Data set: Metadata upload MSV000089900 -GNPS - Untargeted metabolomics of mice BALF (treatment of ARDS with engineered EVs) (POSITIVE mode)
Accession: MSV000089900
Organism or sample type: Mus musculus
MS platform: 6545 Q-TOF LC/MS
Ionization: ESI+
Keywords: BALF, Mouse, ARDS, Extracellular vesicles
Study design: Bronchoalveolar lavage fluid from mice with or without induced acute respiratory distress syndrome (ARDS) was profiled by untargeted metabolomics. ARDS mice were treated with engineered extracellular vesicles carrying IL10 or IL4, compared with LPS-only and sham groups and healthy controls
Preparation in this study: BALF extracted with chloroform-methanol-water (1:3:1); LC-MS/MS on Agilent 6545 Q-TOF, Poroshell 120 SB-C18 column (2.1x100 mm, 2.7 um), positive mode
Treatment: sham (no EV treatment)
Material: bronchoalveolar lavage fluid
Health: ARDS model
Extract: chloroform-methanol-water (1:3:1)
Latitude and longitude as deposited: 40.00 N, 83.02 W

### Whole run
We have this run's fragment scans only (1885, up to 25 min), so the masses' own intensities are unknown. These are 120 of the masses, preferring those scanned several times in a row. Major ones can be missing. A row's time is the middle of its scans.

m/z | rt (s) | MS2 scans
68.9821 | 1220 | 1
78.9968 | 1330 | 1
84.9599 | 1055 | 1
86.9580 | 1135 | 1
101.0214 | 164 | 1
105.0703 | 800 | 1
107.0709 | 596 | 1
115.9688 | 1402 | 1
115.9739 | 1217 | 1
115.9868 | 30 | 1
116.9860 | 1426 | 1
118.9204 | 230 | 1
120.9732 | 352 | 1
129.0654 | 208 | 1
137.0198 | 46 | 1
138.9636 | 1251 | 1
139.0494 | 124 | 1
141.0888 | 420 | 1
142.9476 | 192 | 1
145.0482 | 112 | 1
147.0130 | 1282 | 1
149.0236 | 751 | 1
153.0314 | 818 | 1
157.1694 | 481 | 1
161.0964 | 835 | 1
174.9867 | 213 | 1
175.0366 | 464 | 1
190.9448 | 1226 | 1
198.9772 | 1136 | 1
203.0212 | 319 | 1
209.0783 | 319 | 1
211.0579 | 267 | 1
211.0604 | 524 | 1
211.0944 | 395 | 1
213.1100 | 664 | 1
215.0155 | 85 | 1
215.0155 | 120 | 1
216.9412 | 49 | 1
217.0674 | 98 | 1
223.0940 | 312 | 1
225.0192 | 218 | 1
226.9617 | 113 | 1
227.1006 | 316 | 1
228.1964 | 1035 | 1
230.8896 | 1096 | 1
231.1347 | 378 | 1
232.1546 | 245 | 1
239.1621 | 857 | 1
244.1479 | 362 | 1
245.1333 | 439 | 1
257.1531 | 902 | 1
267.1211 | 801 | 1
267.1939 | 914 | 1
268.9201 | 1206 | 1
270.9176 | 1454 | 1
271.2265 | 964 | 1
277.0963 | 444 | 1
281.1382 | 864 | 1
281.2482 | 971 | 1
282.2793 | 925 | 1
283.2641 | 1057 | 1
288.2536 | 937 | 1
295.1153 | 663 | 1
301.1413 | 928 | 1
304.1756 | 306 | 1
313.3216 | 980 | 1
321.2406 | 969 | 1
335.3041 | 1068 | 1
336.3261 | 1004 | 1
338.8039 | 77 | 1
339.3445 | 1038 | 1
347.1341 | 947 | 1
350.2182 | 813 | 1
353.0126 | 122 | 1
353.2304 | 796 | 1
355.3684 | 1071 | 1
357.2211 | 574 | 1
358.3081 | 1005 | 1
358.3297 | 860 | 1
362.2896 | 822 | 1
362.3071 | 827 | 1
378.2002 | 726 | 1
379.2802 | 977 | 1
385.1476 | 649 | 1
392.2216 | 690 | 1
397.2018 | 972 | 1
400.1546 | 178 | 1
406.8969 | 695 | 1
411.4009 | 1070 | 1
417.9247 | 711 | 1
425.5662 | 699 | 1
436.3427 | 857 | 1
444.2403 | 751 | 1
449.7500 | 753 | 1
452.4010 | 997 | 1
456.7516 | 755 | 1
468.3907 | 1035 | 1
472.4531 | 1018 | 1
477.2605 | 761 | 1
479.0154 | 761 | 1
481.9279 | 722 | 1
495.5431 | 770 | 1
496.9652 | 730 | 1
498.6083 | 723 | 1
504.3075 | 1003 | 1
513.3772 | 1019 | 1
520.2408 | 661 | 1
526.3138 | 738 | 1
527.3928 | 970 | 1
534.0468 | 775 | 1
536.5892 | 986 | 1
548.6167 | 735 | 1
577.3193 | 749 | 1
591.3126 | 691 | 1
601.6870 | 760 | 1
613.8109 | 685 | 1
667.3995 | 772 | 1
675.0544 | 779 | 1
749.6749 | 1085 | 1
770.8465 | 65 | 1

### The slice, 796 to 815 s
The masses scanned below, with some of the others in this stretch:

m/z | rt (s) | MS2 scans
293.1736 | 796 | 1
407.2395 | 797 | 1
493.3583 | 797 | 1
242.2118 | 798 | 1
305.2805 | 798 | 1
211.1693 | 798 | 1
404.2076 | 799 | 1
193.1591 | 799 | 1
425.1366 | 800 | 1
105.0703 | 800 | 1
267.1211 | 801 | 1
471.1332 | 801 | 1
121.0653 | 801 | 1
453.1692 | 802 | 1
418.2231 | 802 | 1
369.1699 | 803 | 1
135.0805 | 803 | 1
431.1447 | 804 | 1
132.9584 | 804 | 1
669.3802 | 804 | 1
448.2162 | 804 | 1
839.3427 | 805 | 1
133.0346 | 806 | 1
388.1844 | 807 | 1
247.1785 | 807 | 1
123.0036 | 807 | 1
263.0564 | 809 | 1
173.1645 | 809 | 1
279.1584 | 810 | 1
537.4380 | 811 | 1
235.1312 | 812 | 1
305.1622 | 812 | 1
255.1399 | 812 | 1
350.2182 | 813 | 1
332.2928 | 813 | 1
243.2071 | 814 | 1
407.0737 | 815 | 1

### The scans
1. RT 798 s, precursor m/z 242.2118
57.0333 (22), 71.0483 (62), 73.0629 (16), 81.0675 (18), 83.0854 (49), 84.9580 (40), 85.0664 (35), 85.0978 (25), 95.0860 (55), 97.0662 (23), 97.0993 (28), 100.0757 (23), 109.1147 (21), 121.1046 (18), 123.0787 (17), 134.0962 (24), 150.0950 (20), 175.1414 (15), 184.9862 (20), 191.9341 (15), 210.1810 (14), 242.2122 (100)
Ion formula probably C14H28NO2+. Estimated probability 0.82.
Fragment ions: 57.0333 C3H5O+; 71.0483 C4H7O+; 73.0629 C4H9O+; 83.0854 C6H11+; 85.0664 C5H9O+; 95.0860 C7H11+; 97.0662 C6H9O+; 97.0993 C7H13+; 100.0757 C5H10NO+; 123.0787 C8H11O+; 242.2122 C14H28NO2+ (precursor)

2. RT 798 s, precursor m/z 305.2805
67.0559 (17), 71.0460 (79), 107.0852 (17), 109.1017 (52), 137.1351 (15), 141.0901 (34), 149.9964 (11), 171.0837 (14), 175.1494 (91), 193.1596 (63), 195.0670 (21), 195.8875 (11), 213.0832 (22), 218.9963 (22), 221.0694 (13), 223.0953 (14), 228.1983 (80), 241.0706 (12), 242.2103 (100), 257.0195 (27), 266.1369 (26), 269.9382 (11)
Unknown.

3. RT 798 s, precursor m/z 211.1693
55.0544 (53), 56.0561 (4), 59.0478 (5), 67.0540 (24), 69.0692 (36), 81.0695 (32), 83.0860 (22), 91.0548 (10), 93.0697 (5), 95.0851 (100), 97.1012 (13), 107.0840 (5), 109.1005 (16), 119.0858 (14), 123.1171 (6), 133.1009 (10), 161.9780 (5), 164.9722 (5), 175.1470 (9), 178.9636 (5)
Probably FA 13:1;O, C13H24O3, as [M+H-H2O]+. Estimated probability 0.71.
Fragment ions: 55.0544 C4H7+; 59.0478 C3H7O+; 67.0540 C5H7+; 69.0692 C5H9+; 81.0695 C6H9+; 83.0860 C6H11+; 91.0548 C7H7+; 93.0697 C7H9+; 95.0851 C7H11+; 97.1012 C7H13+; 107.0840 C8H11+; 109.1005 C8H13+; 123.1171 C9H15+ loss of C4H8O2; 133.1009 C10H13+; 175.1470 C13H19+ loss of 2 H2O

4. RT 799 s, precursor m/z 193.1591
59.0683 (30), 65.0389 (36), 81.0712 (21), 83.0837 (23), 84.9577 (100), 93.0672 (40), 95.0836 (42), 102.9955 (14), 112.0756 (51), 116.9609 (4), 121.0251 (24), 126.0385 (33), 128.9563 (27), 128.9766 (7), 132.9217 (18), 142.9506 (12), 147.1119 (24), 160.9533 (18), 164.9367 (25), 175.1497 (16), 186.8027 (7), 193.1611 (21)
Ion formula probably C13H21O+. Some main peaks are unassigned, so the spectrum may be mixed.

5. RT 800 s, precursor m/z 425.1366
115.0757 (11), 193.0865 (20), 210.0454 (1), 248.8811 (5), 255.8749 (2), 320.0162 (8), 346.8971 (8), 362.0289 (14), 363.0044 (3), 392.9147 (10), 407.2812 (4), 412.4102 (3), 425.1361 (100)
The ion is C22H26KO6+. This ion alone may not settle the call.

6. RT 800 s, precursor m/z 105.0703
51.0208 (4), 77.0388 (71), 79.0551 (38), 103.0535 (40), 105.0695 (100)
The ion is C8H9+. Estimated probability 1.00.
Fragment ions: 77.0388 C6H5+ loss of C2H4; 79.0551 C6H7+ loss of C2H2; 105.0695 C8H9+ (precursor)

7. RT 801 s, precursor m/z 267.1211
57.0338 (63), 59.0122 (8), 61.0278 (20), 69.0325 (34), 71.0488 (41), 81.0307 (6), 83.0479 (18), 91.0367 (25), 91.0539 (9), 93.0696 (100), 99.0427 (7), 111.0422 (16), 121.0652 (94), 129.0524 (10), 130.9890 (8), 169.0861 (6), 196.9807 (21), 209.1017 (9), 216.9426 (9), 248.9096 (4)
The ion is C14H19O5+. Estimated probability 1.00.
Fragment ions: 57.0338 C3H5O+; 59.0122 C2H3O2+; 61.0278 C2H5O2+; 69.0325 C4H5O+; 71.0488 C4H7O+; 83.0479 C5H7O+; 91.0539 C7H7+; 93.0696 C7H9+; 99.0427 C5H7O2+; 111.0422 C6H7O2+; 121.0652 C8H9O+; 129.0524 C6H9O3+; 169.0861 C9H13O3+ loss of C5H6O2
Structure candidates for C14H20O6 [M+H-H2O]+, most likely first: 0.06 Cc1ccc(C2OC(CO)C(O)C(C(O)CO)O2)cc1; 0.06 Cc1ccc(C2OCC(O)C(C(O)C(O)CO)O2)cc1; 0.88 something else

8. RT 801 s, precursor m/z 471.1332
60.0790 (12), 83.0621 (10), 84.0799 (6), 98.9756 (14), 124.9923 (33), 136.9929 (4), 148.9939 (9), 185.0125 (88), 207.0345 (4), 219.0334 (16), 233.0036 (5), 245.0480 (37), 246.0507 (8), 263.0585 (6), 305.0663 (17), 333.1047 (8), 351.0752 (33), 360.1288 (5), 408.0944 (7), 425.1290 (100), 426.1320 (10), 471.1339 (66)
Mass differences fit CH2O2 to 425.1290.

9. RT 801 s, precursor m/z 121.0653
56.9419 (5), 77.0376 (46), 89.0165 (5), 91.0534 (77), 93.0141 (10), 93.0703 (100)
The ion is C8H9O+. Estimated probability 1.00. Likely class: Benzene and substituted derivatives.
Fragment ions: 77.0376 C6H5+ loss of C2H4O; 91.0534 C7H7+ loss of CH2O; 93.0703 C7H9+ loss of CO

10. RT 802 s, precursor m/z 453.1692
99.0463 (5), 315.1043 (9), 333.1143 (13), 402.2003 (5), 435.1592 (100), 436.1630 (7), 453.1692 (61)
Mass differences fit H2O to 435.1592. Formula candidates: C21H27ClFN4O4+ 0.16; C22H25ClF3N4O+ 0.10.

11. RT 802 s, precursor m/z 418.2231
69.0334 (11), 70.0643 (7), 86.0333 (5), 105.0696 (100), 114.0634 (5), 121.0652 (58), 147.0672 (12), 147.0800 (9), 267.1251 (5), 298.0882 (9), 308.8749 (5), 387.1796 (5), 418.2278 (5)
Ion formula probably C23H32NO6+. A better scan would help confirm this. Estimated probability 0.78.
Fragment ions: 69.0334 C4H5O+; 70.0643 C4H8N+; 105.0696 C8H9+; 121.0652 C8H9O+; 147.0800 C10H11O+; 387.1796 C22H27O6+ loss of CH5N

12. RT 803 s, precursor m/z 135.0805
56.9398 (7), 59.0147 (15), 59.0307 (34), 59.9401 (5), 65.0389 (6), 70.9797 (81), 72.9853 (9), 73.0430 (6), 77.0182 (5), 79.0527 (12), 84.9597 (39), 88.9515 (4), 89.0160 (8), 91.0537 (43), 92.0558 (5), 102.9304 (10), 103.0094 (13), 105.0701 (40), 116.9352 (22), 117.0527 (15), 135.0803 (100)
Likely formula C9H10O ([M+H]+, ion C9H11O+). Some main peaks are unassigned, so the spectrum may be mixed.

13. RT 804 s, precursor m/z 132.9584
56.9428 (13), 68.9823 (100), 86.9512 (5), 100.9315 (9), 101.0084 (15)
Reads as inorganic or metal-containing ion. Estimated probability 0.80.

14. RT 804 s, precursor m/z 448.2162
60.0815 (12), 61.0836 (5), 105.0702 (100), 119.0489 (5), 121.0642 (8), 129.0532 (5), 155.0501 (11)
Ion formula probably C27H31ClN3O+. Estimated probability 0.59.
Fragment ions: 60.0815 C3H10N+; 105.0702 C8H9+; 119.0489 C8H7O+; 121.0642 C8H9O+; 155.0501 C11H7O+

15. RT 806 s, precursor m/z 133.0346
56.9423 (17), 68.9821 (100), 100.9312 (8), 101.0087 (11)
Probably not a sample metabolite as such: magnesium adduct ion, MgC3H9O4+. Estimated probability 0.74.

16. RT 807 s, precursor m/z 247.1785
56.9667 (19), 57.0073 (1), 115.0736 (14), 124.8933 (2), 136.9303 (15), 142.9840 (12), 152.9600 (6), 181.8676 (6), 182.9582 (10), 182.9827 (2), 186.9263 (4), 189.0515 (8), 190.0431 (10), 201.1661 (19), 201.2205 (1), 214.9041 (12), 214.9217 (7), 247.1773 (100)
Ion formula probably C13H24N2NaO+. This ion alone may not settle the call. Some main peaks are unassigned, so the spectrum may be mixed.

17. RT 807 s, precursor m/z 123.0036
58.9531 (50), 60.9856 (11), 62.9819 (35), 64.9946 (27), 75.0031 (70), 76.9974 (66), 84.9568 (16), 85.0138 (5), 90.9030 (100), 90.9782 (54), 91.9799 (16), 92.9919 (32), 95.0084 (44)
Reads as inorganic or metal-containing ion. A better scan would help confirm this. Estimated probability 0.75.

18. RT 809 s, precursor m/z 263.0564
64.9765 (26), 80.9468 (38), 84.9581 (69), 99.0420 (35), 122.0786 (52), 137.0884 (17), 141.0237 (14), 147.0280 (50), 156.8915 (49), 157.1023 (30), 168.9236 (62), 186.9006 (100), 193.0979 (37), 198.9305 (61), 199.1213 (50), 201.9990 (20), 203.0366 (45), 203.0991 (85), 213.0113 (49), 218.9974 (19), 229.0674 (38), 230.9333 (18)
Mass differences fit H2S to 229.0674, C2H4O2 to 203.0366.

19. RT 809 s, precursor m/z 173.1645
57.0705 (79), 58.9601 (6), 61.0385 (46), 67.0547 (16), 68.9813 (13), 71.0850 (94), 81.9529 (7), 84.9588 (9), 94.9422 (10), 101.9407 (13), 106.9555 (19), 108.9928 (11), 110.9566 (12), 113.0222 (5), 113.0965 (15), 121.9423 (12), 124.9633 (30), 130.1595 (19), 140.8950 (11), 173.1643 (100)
Likely formula C9H20N2O ([M+H]+, ion C9H21N2O+). Estimated probability 0.83.
Fragment ions: 57.0705 C4H9+; 67.0547 C5H7+; 71.0850 C5H11+; 113.0965 C7H13O+ loss of C2H8N2; 130.1595 C8H20N+ loss of HNCO; 173.1643 C9H21N2O+ (precursor)
Structure candidates for C9H20N2O [M+H]+, most likely first: 0.19 octylurea, CCCCCCCCNC(N)=O; 0.04 4-ethylhexylurea, CCC(CC)CCCNC(N)=O; 0.77 something else

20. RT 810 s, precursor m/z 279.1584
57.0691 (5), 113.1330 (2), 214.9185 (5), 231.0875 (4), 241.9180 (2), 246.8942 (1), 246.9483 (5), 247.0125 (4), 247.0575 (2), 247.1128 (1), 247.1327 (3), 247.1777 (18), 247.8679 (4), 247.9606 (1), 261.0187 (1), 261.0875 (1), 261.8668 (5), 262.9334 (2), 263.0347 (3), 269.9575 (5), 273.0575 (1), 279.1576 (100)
Mass differences fit CH4O to 247.1327.

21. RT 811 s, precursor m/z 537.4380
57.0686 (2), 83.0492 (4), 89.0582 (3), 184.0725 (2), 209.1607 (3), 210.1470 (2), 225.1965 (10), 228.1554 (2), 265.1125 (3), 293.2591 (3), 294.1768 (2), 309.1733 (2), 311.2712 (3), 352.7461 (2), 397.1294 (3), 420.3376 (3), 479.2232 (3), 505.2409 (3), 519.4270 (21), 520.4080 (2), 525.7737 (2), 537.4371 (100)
Mass differences fit NH3 to 520.4080, H2O to 519.4270.

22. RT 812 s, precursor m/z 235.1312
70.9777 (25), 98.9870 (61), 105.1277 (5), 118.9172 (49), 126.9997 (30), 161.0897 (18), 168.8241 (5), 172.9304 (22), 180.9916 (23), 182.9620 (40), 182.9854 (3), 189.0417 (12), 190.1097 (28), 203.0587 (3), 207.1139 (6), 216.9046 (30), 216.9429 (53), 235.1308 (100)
Ion formula probably C12H20NaO3+. A better scan would help confirm this. Some main peaks are unassigned, so the spectrum may be mixed.

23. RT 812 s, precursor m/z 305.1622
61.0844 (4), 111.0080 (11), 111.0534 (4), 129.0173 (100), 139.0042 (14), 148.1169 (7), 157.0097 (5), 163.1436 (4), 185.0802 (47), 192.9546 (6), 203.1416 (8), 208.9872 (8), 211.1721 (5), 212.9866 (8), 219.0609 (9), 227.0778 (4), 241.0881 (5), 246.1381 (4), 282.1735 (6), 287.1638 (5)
Ion formula probably C14H25O7+. A better scan would help confirm this. Estimated probability 0.72.
Fragment ions: 111.0080 C5H3O3+; 129.0173 C5H5O4+; 185.0802 C9H13O4+
Structure candidates for C14H24O7 [M+H]+, most likely first: 0.22 5-butoxy-3-butoxycarbonyl-3-hydroxy-5-oxopentanoic acid, CCCCOC(=O)CC(O)(CC(=O)O)C(=O)OCCCC; 0.14 1,3-Dibutyl citrate, CCCCOC(=O)CC(O)(CC(=O)OCCCC)C(=O)O; 0.64 something else

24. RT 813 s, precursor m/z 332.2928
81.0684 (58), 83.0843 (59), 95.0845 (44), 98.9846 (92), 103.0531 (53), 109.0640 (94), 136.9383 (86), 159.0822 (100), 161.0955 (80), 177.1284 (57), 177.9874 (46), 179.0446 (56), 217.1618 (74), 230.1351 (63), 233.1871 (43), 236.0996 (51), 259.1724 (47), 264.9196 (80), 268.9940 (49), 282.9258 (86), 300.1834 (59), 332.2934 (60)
Ion formula probably C20H39NNaO+. This ion alone may not settle the call. Some main peaks are unassigned, so the spectrum may be mixed.

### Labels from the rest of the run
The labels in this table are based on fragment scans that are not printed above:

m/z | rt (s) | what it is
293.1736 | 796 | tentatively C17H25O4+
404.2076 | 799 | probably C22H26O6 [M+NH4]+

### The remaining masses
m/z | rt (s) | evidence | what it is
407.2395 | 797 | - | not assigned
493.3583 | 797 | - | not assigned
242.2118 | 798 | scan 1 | tentatively C14H28NO2+
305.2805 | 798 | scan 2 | not assigned
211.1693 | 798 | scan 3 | likely FA 13:1;O, C13H24O3 [M+H-H2O]+
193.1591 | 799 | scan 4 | tentatively C13H21O+ (the spectrum may be mixed)
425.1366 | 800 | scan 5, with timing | probably [M+K]+ of the molecule that gives 404.2076 (C22H26O6)
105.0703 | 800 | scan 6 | C8H9+
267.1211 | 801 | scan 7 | C14H19O5+
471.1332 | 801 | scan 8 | not assigned
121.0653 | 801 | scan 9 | C8H9O+
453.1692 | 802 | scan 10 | not assigned
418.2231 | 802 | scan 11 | tentatively C23H32NO6+
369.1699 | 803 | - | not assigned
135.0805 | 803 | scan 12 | probably C9H10O [M+H]+ (the spectrum may be mixed)
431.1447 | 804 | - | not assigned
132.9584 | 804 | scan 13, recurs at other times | probably an inorganic or metal-containing ion (perhaps background, or a peak's tail)
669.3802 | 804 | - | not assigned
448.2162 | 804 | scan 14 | tentatively C27H31ClN3O+
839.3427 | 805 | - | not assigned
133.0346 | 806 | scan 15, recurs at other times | probably a magnesium adduct ion (perhaps background, or a peak's tail)
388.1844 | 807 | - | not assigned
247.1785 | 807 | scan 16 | tentatively C13H24N2NaO+ (the spectrum may be mixed)
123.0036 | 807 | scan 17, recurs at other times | probably an inorganic or metal-containing ion (perhaps background, or a peak's tail)
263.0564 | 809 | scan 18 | not assigned
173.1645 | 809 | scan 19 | probably C9H20N2O [M+H]+
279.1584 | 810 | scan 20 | not assigned
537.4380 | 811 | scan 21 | not assigned
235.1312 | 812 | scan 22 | tentatively C12H20NaO3+ (the spectrum may be mixed)
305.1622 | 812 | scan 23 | tentatively C14H25O7+
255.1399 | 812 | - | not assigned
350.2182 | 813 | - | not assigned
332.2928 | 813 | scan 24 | tentatively C20H39NNaO+ (the spectrum may be mixed)
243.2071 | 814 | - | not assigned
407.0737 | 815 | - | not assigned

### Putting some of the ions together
- At 799 s, 2 masses probably come from one molecule, C22H26O6: 404.2076 [M+NH4]+ and 425.1366 [M+K]+.